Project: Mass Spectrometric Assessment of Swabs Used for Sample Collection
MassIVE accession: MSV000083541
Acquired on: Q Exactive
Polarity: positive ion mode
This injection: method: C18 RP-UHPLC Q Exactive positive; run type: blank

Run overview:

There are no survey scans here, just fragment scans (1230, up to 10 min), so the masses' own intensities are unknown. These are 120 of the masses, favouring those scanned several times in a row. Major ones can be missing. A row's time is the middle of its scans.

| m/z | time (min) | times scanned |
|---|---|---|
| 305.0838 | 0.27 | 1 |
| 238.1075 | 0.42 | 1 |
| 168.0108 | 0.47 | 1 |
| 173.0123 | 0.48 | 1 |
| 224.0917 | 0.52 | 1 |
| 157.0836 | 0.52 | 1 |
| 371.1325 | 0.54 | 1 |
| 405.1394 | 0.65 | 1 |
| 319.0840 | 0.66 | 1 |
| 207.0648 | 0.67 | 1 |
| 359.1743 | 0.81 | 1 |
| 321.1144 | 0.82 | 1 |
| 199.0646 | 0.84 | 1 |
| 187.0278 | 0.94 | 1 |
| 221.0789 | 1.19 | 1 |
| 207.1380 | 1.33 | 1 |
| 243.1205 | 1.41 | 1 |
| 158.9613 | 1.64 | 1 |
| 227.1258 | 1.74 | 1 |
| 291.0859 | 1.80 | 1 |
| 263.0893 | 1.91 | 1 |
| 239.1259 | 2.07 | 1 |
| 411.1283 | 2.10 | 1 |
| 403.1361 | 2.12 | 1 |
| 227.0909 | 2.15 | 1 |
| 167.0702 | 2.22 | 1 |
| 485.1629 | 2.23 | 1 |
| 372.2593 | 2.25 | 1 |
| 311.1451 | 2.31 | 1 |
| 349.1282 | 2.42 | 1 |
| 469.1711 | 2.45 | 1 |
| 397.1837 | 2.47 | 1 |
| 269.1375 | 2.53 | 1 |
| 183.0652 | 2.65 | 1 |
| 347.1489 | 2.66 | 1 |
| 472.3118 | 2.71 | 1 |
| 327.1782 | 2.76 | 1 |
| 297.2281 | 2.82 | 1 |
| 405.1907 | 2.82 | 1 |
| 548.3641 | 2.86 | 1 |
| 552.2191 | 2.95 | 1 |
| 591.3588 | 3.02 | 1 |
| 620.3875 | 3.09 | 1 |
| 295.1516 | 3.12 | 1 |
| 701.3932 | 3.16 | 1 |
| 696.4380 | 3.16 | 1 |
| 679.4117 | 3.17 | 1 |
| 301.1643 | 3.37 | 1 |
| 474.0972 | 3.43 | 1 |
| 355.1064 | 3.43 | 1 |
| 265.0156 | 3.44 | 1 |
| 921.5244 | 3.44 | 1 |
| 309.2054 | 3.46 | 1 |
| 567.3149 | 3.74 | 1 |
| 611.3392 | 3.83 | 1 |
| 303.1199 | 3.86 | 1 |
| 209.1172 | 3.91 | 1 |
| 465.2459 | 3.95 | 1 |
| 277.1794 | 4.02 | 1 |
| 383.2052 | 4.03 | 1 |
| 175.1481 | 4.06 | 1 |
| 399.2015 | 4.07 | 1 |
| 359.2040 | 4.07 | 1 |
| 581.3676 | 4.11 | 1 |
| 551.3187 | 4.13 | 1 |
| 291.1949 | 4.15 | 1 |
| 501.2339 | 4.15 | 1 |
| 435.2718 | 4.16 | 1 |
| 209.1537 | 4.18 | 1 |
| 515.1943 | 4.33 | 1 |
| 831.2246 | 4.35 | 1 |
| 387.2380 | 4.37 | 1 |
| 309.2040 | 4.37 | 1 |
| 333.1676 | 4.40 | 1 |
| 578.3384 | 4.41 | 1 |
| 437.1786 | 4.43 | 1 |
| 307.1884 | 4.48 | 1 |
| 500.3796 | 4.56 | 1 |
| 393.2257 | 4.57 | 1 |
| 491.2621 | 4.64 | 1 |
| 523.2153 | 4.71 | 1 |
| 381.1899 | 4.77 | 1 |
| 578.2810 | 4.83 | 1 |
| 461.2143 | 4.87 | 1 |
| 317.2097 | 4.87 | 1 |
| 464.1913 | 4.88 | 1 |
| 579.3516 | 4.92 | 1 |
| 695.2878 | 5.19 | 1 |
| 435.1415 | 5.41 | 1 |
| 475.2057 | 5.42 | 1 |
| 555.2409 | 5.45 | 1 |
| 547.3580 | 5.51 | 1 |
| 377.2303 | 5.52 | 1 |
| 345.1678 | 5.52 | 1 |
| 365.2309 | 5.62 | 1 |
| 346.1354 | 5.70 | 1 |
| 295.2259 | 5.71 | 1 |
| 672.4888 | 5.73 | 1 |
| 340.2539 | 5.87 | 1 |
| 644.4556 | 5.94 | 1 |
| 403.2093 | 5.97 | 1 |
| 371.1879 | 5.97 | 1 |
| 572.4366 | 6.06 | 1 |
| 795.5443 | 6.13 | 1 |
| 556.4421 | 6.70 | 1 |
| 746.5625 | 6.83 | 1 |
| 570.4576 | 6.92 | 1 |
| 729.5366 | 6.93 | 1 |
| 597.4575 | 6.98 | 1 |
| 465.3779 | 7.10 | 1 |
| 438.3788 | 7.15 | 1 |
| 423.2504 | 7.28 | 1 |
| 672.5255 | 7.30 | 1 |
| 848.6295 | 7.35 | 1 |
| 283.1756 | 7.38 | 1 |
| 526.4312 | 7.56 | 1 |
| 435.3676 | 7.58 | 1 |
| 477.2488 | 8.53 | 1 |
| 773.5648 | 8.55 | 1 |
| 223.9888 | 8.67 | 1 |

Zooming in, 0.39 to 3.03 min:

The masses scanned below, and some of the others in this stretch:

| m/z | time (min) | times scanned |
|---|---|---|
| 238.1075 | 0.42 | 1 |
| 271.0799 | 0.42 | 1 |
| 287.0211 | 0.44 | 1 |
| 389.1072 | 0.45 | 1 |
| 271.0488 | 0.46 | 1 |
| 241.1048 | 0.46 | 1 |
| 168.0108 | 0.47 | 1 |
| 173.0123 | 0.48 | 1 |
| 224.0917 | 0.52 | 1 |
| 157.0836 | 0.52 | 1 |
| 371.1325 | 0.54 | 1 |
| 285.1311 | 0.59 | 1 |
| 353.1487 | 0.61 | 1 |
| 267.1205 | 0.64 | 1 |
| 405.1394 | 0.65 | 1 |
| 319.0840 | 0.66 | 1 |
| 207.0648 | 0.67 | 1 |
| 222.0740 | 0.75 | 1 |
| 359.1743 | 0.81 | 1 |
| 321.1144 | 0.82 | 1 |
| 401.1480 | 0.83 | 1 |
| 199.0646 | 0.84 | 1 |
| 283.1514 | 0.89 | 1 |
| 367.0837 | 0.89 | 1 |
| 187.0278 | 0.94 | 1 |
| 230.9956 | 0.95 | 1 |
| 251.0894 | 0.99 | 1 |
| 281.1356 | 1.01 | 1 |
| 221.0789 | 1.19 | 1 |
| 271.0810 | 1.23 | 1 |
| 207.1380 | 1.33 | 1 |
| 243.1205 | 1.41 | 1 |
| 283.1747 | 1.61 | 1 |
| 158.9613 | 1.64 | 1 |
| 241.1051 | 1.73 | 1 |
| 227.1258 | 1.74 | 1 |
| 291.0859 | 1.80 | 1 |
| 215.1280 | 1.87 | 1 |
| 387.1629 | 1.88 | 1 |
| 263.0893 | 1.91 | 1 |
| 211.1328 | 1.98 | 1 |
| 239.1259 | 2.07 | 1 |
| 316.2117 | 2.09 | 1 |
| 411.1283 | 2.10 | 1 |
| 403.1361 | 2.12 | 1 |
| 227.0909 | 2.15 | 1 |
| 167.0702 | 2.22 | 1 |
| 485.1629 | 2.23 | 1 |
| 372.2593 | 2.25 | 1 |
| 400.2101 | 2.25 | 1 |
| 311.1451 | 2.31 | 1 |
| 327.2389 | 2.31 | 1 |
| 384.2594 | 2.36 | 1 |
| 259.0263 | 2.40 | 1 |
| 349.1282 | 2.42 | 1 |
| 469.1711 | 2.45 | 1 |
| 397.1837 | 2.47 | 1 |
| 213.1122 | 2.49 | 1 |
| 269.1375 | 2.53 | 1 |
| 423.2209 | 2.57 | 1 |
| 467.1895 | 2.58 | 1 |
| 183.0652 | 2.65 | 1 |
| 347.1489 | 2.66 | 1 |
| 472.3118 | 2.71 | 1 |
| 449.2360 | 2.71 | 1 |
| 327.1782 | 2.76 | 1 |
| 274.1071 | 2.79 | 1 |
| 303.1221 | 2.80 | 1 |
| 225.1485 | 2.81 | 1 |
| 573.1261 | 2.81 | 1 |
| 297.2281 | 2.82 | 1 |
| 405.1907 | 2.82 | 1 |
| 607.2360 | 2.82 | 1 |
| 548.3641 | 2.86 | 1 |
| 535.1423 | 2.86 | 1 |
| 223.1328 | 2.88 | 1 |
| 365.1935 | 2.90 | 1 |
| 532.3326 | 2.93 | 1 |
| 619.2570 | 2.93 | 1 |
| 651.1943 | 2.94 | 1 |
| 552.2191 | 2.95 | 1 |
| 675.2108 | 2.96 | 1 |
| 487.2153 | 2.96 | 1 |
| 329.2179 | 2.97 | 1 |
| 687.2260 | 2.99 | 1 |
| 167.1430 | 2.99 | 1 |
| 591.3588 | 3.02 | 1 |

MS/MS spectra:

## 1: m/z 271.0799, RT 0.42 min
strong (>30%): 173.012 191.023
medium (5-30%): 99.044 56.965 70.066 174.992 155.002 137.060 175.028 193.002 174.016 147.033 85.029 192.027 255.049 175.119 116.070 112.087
Low-mass fragments fit 116.070 C5H10NO2+, 112.087 C5H10N3+, 99.044 C5H7O2+, 85.029 C4H5O2+, 70.066 C4H8N+. Commonly read as 70.066 (proline immonium), though other structures fit. No confident formula. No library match.

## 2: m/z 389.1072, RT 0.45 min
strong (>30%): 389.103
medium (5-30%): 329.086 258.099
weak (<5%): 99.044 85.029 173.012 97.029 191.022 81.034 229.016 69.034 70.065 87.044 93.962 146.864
Low-mass fragments fit 99.044 C5H7O2+, 97.029 C5H5O2+, 87.044 C4H7O2+, 85.029 C4H5O2+, 81.034 C5H5O+, 70.065 C4H8N+, 69.034 C4H5O+. Commonly read as 70.065 (proline immonium), though other structures fit. No confident formula. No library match.

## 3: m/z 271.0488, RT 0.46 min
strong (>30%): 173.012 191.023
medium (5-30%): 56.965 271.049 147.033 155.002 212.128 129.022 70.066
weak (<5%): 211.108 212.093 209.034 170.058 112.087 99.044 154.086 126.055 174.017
Low-mass fragments fit 70.066 C4H8N+. Tentative formulas, best first: C9H11N4O4S+, score 0.15. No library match.

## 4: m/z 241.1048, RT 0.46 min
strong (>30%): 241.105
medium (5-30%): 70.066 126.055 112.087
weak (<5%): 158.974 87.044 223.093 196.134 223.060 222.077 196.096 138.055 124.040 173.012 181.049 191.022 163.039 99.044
Low-mass fragments fit 112.087 C5H10N3+, 99.044 C5H7O2+, 87.044 C4H7O2+, 70.066 C4H8N+. Commonly read as 70.066 (proline immonium), though other structures fit. Tentative formulas, best first: C8H13N6O3+, score 0.20. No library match.

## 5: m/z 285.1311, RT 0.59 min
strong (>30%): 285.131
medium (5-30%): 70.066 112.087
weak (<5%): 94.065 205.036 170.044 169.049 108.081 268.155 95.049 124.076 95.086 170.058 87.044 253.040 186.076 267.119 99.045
Low-mass fragments fit 124.076 C7H10NO+, 112.087 C5H10N3+, 108.081 C7H10N+, 99.045 C5H7O2+, 95.086 C7H11+, 95.049 C6H7O+, 94.065 C6H8N+, 87.044 C4H7O2+, 70.066 C4H8N+. Commonly read as 70.066 (proline immonium), though other structures fit. Tentative formulas, best first: C10H17N6O4+, score 0.37. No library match.

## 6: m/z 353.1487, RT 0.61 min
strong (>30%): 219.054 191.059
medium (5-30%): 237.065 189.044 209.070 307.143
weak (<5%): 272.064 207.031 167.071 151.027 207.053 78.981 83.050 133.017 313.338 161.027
Mass differences fit CH2O2 to 307.143. Tentative formulas, best first: C12H25N4O6S+, score 0.23. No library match.

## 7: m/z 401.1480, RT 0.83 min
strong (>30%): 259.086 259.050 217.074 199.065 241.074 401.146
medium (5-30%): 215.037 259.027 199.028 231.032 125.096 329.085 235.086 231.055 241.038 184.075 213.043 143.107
Low-mass fragments fit 143.107 C8H15O2+. Tentative formulas, best first: C16H25N4O6S+, score 0.10. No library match.

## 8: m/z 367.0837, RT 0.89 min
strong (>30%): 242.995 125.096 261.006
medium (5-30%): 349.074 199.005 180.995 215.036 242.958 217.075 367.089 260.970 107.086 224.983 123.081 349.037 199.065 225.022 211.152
Mass differences fit H2O to 349.074. Low-mass fragments fit 125.096 C8H13O+, 123.081 C8H11O+, 107.086 C8H11+. No confident formula. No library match.

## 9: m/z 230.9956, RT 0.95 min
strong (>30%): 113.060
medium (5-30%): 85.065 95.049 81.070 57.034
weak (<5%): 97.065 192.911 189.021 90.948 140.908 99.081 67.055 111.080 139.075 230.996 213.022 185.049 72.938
Low-mass fragments fit 95.049 C6H7O+, 57.034 C3H5O+. No confident formula. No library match.

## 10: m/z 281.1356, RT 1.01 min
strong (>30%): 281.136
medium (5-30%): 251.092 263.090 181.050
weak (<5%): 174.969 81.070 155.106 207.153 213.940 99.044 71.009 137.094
Low-mass fragments fit 99.044 C5H7O2+, 81.070 C6H9+. No confident formula. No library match.

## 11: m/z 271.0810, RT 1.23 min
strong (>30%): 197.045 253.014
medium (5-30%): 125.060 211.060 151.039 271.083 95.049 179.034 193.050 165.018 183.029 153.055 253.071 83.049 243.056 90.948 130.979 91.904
Likely formula C12H14O7 ([M+H]+, ion C12H15O7+).
Assigned peaks: 83.049 = C5H7O+; 95.049 = C6H7O+; 125.060 = C7H9O2+; 151.039 = C8H7O3+; 153.055 = C8H9O3+; 165.018 = C8H5O4+; 179.034 = C9H7O4+ (loss of C3H8O3); 183.029 = C8H7O5+ (loss of C4H8O2); 193.050 = C10H9O4+ (loss of C2H6O3); 197.045 = C9H9O5+ (loss of C3H6O2); 211.060 = C10H11O5+ (loss of C2H4O2); 253.071 = C12H13O6+ (loss of H2O); 271.083 = C12H15O7+ precursor

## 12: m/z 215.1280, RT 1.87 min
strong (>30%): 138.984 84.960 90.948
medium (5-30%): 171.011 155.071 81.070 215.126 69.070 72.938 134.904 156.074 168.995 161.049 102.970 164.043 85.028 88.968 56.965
Mass differences fit C6H10O4 to 69.070. Low-mass fragments fit 155.071 C8H11O3+, 85.028 C4H5O2+, 81.070 C6H9+, 69.070 C5H9+. No confident formula. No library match.

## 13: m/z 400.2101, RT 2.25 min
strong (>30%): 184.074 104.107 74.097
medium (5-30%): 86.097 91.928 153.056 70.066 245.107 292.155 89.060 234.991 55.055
Low-mass fragments fit 104.107 C5H14NO+, 89.060 C4H9O2+, 86.097 C5H12N+, 74.097 C4H12N+, 70.066 C4H8N+, 55.055 C4H7+. Commonly read as 104.107 (choline), though other structures fit. Tentative formulas, best first: C23H30NO5+, score 0.21. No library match.

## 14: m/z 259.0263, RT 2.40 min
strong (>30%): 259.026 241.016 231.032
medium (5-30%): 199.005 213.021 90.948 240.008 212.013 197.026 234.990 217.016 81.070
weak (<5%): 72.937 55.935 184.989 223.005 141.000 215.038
Mass differences fit H2O to 241.016, CO to 231.032, CH2O2 to 213.021, C2H4O2 to 199.005. Low-mass fragments fit 81.070 C6H9+. No confident formula. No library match.

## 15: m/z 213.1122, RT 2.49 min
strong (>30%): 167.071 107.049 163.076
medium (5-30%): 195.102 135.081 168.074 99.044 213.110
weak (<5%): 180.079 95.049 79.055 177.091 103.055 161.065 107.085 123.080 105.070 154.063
[M+H]+ of C11H16O4; best candidate, uncertain: 4-(3-hydroxypropyl)-2,6-dimethoxyphenol, COc1cc(CCCO)cc(OC)c1O.
Assigned peaks: 99.044 = C5H7O2+; 107.049 = C7H7O+; 135.081 = C9H11O+ (loss of C2H6O3); 163.076 = C10H11O2+; 167.071 = C9H11O3+ (loss of C2H6O); 195.102 = C11H15O3+ (loss of H2O); 213.110 = C11H17O4+ precursor
Structure candidates for C11H16O4 [M+H]+, most likely first: 4-(3-hydroxypropyl)-2,6-dimethoxyphenol, COc1cc(CCCO)cc(OC)c1O, p=0.68; not listed, p=0.32

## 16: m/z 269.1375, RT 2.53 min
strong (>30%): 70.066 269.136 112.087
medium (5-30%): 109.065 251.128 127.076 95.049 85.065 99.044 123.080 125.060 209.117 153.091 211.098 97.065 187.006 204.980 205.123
Mass differences fit H2O to 251.128. Low-mass fragments fit 127.076 C7H11O2+, 125.060 C7H9O2+, 123.080 C8H11O+, 112.087 C5H10N3+, 109.065 C7H9O+, 99.044 C5H7O2+, 97.065 C6H9O+, 95.049 C6H7O+, 85.065 C5H9O+, 70.066 C4H8N+. Commonly read as 70.066 (proline immonium), though other structures fit. No confident formula. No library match.

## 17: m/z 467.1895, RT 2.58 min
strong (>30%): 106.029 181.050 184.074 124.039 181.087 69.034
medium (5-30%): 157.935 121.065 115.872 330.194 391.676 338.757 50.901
Low-mass fragments fit 124.039 C6H6NO2+, 121.065 C8H9O+, 69.034 C4H5O+. Tentative formulas, best first: C22H28N4NaO6+, score 0.11. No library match.

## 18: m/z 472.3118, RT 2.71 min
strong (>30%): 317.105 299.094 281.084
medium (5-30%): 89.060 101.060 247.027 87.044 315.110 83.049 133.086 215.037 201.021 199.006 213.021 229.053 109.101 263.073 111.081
Low-mass fragments fit 133.086 C6H13O3+, 111.081 C7H11O+, 109.101 C8H13+, 101.060 C5H9O2+, 89.060 C4H9O2+, 87.044 C4H7O2+, 83.049 C5H7O+. Commonly read as 89.060 (polyethylene glycol unit), though other structures fit. No confident formula. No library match.

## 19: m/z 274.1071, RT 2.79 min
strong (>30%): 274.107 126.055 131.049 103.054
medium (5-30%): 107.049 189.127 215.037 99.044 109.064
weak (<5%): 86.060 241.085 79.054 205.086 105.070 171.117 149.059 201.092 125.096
Composition C15H16NO4+; not identified further.
Assigned peaks: 79.054 = C6H7+; 86.060 = C4H8NO+; 99.044 = C5H7O2+; 103.054 = C8H7+; 105.070 = C8H9+; 107.049 = C7H7O+; 109.064 = C7H9O+; 126.055 = C6H8NO2+; 131.049 = C9H7O+; 149.059 = C9H9O2+; 171.117 = C13H15+; 201.092 = C13H13O2+ (loss of C2H3NO2); 205.086 = C12H13O3+ (loss of C3H3NO); 274.107 = C15H16NO4+ precursor
Structure candidates for C15H15NO4 [M+H]+, most likely first: Cc1cc(O)cc(=O)n1C(Cc1ccccc1)C(=O)O, p=0.17; Cc1c(O)c(=O)ccn1C(Cc1ccccc1)C(=O)O, p=0.16; not listed, p=0.67

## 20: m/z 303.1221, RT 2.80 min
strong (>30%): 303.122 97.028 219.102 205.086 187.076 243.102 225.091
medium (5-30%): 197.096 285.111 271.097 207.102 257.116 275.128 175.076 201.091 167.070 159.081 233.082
Ion formula probably C17H19O5+. A better scan would help confirm this.
Assigned peaks: 97.028 = C5H5O2+; 159.081 = C11H11O+; 167.070 = C9H11O3+; 175.076 = C11H11O2+; 187.076 = C12H11O2+; 197.096 = C14H13O+; 201.091 = C13H13O2+; 205.086 = C12H13O3+ (loss of C5H6O2); 207.102 = C12H15O3+ (loss of C5H4O2); 219.102 = C13H15O3+ (loss of C4H4O2); 225.091 = C15H13O2+ (loss of C2H6O3); 233.082 = C13H13O4+ (loss of C4H6O); 243.102 = C15H15O3+ (loss of C2H4O2); 257.116 = C16H17O3+ (loss of CH2O2); 271.097 = C16H15O4+ (loss of CH4O); 275.128 = C16H19O4+ (loss of CO); 303.122 = C17H19O5+ precursor

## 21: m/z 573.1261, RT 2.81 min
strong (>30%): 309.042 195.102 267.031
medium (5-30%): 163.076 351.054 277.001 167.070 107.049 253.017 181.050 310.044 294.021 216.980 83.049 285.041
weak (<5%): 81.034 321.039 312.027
Low-mass fragments fit 107.049 C7H7O+, 83.049 C5H7O+. No confident formula. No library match.

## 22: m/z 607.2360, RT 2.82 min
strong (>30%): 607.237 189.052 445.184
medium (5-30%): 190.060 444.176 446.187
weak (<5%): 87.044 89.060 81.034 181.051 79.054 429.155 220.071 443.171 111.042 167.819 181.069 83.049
Likely formula C28H40O13 ([M+Na]+, ion C28H40NaO13+).
Assigned peaks: 87.044 = C4H7O2+; 189.052 = C9H10NaO3+; 190.060 = C9H11NaO3+•; 444.176 = C22H29NaO8+•; 445.184 = C22H30NaO8+; 607.237 = C28H40NaO13+ precursor
Structure candidates for C28H40O13 [M+Na]+, most likely first: COc1cc(CC(CO)C(CO)Cc2cc(OC)c(OC3OC(CO)C(O)C(O)C3O)c(OC)c2)cc(OC)c1O, p=0.45; COCC(Cc1cc(OC)c(O)c(OC)c1)C(COC1OC(CO)C(O)C(O)C1O)Cc1cc(O)c(O)c(OC)c1, p=0.04; COc1cc(CC(CO)C(COC2OC(CO)C(O)C(O)C2O)Cc2cc(OC)c(O)c(OC)c2)cc(OC)c1O, p=0.03; not listed, p=0.48

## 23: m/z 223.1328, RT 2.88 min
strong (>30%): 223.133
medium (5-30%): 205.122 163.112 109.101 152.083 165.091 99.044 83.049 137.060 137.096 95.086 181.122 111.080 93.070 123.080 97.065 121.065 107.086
Likely formula C13H18O3 ([M+H]+, ion C13H19O3+).
Assigned peaks: 83.049 = C5H7O+; 93.070 = C7H9+; 95.086 = C7H11+; 97.065 = C6H9O+; 99.044 = C5H7O2+; 107.086 = C8H11+; 109.101 = C8H13+; 111.080 = C7H11O+; 121.065 = C8H9O+; 123.080 = C8H11O+; 137.060 = C8H9O2+ (loss of C5H10O); 137.096 = C9H13O+ (loss of C4H6O2); 152.083 = C9H12O2+•; 163.112 = C11H15O+ (loss of C2H4O2); 165.091 = C10H13O2+ (loss of C3H6O); 181.122 = C11H17O2+ (loss of C2H2O); 205.122 = C13H17O2+ (loss of H2O); 223.133 = C13H19O3+ precursor

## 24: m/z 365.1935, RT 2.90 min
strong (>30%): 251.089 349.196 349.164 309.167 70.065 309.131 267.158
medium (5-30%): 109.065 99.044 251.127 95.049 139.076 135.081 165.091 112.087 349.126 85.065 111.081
Mass differences fit C4H8 to 309.131. Low-mass fragments fit 135.081 C9H11O+, 112.087 C5H10N3+, 111.081 C7H11O+, 109.065 C7H9O+, 99.044 C5H7O2+, 95.049 C6H7O+, 85.065 C5H9O+, 70.065 C4H8N+. Commonly read as 70.065 (proline immonium), though other structures fit. No confident formula. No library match.

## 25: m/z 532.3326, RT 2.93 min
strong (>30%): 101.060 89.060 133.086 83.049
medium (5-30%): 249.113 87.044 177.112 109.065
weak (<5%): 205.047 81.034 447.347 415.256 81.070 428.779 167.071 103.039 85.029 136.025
Likely formula C23H46O12 ([M+NH4]+, ion C23H50NO12+).
Assigned peaks: 81.034 = C5H5O+; 81.070 = C6H9+; 83.049 = C5H7O+; 87.044 = C4H7O2+; 89.060 = C4H9O2+; 101.060 = C5H9O2+; 109.065 = C7H9O+; 133.086 = C6H13O3+; 177.112 = C8H17O4+; 249.113 = C14H17O4+

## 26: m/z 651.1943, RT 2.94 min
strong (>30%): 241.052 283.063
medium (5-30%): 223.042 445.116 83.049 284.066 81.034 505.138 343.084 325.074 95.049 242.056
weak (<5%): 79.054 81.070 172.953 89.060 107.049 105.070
Low-mass fragments fit 95.049 C6H7O+, 83.049 C5H7O+, 81.034 C5H5O+. No confident formula. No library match.

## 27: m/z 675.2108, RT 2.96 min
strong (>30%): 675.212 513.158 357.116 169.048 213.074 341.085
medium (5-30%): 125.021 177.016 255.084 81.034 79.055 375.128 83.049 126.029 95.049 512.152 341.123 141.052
Likely formula C27H40O18 ([M+Na]+, ion C27H40NaO18+).
Assigned peaks: 79.055 = C6H7+; 81.034 = C5H5O+; 83.049 = C5H7O+; 95.049 = C6H7O+; 125.021 = C4H6NaO3+; 141.052 = C5H10NaO3+; 169.048 = C6H10NaO4+; 177.016 = C7H6NaO4+; 213.074 = C8H14NaO5+; 255.084 = C10H16NaO6+; 341.085 = C13H18NaO9+; 357.116 = C14H22NaO9+; 375.128 = C16H23O10+; 512.152 = C21H29NaO13+•; 513.158 = C21H30NaO13+; 675.212 = C27H40NaO18+ precursor

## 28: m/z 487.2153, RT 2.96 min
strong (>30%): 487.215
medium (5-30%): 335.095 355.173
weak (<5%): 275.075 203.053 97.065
Likely formula C21H36O11 ([M+Na]+, ion C21H36NaO11+).
Assigned peaks: 97.065 = C6H9O+; 203.053 = C6H12NaO6+; 275.075 = C9H16NaO8+; 335.095 = C11H20NaO10+; 355.173 = C16H28NaO7+; 487.215 = C21H36NaO11+ precursor

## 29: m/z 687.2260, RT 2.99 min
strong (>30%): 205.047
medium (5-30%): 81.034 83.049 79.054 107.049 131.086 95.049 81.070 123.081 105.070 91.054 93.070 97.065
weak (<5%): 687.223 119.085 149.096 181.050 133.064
Low-mass fragments fit 131.086 C10H11+, 123.081 C8H11O+, 107.049 C7H7O+, 105.070 C8H9+, 97.065 C6H9O+, 95.049 C6H7O+, 93.070 C7H9+, 91.054 C7H7+, 83.049 C5H7O+, 81.070 C6H9+, 81.034 C5H5O+, 79.054 C6H7+. Tentative formulas, best first: C32H40NaO15+, score 0.27. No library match.

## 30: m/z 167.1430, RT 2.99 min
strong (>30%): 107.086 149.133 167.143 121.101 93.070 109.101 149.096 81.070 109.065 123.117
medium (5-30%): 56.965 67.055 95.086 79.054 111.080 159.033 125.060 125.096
Composition C11H19O+; not identified further.
Assigned peaks: 67.055 = C5H7+; 79.054 = C6H7+ (loss of C5H12O); 81.070 = C6H9+ (loss of C5H10O); 93.070 = C7H9+ (loss of C4H10O); 95.086 = C7H11+ (loss of C4H8O); 107.086 = C8H11+ (loss of C3H8O); 109.065 = C7H9O+ (loss of C4H10); 109.101 = C8H13+ (loss of C3H6O); 111.080 = C7H11O+ (loss of C4H8); 121.101 = C9H13+ (loss of C2H6O); 123.117 = C9H15+ (loss of C2H4O); 125.096 = C8H13O+ (loss of C3H6); 149.133 = C11H17+ (loss of H2O); 167.143 = C11H19O+ precursor

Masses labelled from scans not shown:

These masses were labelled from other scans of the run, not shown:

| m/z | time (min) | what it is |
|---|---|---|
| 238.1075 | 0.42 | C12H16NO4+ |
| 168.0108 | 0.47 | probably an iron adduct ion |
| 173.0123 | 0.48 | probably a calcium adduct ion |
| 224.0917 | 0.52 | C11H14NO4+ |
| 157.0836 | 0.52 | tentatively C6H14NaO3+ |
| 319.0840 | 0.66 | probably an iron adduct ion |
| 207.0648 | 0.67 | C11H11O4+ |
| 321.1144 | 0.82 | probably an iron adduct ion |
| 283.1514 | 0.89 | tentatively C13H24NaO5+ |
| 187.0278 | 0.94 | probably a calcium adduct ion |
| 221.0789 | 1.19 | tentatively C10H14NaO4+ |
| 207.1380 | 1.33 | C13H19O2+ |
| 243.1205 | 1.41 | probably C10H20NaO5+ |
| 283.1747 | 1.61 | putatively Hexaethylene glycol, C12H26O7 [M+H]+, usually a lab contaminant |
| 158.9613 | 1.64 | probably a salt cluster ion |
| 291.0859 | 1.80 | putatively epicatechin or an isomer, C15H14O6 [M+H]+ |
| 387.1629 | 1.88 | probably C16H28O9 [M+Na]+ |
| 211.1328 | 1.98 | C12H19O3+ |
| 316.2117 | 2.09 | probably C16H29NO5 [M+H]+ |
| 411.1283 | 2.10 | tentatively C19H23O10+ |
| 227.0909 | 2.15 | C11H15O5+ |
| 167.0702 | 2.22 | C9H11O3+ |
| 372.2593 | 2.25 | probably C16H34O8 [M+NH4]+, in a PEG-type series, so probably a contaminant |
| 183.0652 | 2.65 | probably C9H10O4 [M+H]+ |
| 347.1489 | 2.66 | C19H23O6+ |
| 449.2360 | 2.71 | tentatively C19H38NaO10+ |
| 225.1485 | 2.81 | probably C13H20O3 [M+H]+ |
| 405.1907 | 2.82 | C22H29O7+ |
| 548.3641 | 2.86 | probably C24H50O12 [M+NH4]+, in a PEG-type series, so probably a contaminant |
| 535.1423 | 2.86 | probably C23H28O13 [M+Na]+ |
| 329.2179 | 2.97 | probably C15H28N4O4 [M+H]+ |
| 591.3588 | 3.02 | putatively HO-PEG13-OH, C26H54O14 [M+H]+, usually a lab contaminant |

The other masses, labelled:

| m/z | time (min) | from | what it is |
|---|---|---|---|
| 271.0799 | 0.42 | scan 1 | unlabelled |
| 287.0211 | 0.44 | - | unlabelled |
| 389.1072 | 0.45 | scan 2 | unlabelled |
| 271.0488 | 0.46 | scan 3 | unlabelled |
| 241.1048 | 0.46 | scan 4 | unlabelled |
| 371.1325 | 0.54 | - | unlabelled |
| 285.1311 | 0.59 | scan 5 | unlabelled |
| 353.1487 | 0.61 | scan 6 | unlabelled |
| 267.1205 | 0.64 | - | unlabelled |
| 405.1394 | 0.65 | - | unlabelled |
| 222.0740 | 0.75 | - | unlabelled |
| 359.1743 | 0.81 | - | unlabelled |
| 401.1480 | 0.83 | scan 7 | unlabelled |
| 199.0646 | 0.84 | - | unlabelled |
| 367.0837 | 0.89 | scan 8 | unlabelled |
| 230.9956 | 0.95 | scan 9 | unlabelled |
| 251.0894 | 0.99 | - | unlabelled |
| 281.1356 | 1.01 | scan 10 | unlabelled |
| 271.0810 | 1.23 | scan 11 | probably C12H14O7 [M+H]+ |
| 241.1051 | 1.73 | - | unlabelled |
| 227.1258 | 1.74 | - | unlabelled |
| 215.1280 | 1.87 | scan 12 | unlabelled |
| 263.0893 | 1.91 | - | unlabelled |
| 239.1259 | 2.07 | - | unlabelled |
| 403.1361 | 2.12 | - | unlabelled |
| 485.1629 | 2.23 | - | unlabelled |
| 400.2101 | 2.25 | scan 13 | unlabelled |
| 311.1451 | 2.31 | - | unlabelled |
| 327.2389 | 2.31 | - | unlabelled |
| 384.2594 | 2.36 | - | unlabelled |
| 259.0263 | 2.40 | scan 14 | unlabelled |
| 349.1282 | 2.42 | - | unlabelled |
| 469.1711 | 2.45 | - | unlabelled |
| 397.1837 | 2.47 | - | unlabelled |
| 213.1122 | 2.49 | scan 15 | tentatively 4-(3-hydroxypropyl)-2,6-dimethoxyphenol, C11H16O4 [M+H]+ |
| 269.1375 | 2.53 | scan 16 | unlabelled |
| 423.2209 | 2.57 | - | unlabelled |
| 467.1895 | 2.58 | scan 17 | unlabelled |
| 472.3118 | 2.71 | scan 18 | unlabelled |
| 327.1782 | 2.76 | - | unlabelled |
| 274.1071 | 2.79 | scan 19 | C15H16NO4+ |
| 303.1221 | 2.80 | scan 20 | tentatively C17H19O5+ |
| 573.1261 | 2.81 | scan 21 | unlabelled |
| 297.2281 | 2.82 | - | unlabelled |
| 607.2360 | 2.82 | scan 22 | probably C28H40O13 [M+Na]+ |
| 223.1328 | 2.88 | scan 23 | probably C13H18O3 [M+H]+ |
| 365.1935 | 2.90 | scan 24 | unlabelled |
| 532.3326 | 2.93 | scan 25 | probably C23H46O12 [M+NH4]+ |
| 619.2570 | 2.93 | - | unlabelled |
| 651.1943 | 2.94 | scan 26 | unlabelled |
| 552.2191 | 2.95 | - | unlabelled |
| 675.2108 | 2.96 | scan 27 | probably C27H40O18 [M+Na]+ |
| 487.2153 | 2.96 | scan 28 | probably C21H36O11 [M+Na]+ |
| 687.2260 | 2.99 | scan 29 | unlabelled |
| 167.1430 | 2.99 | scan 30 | C11H19O+ |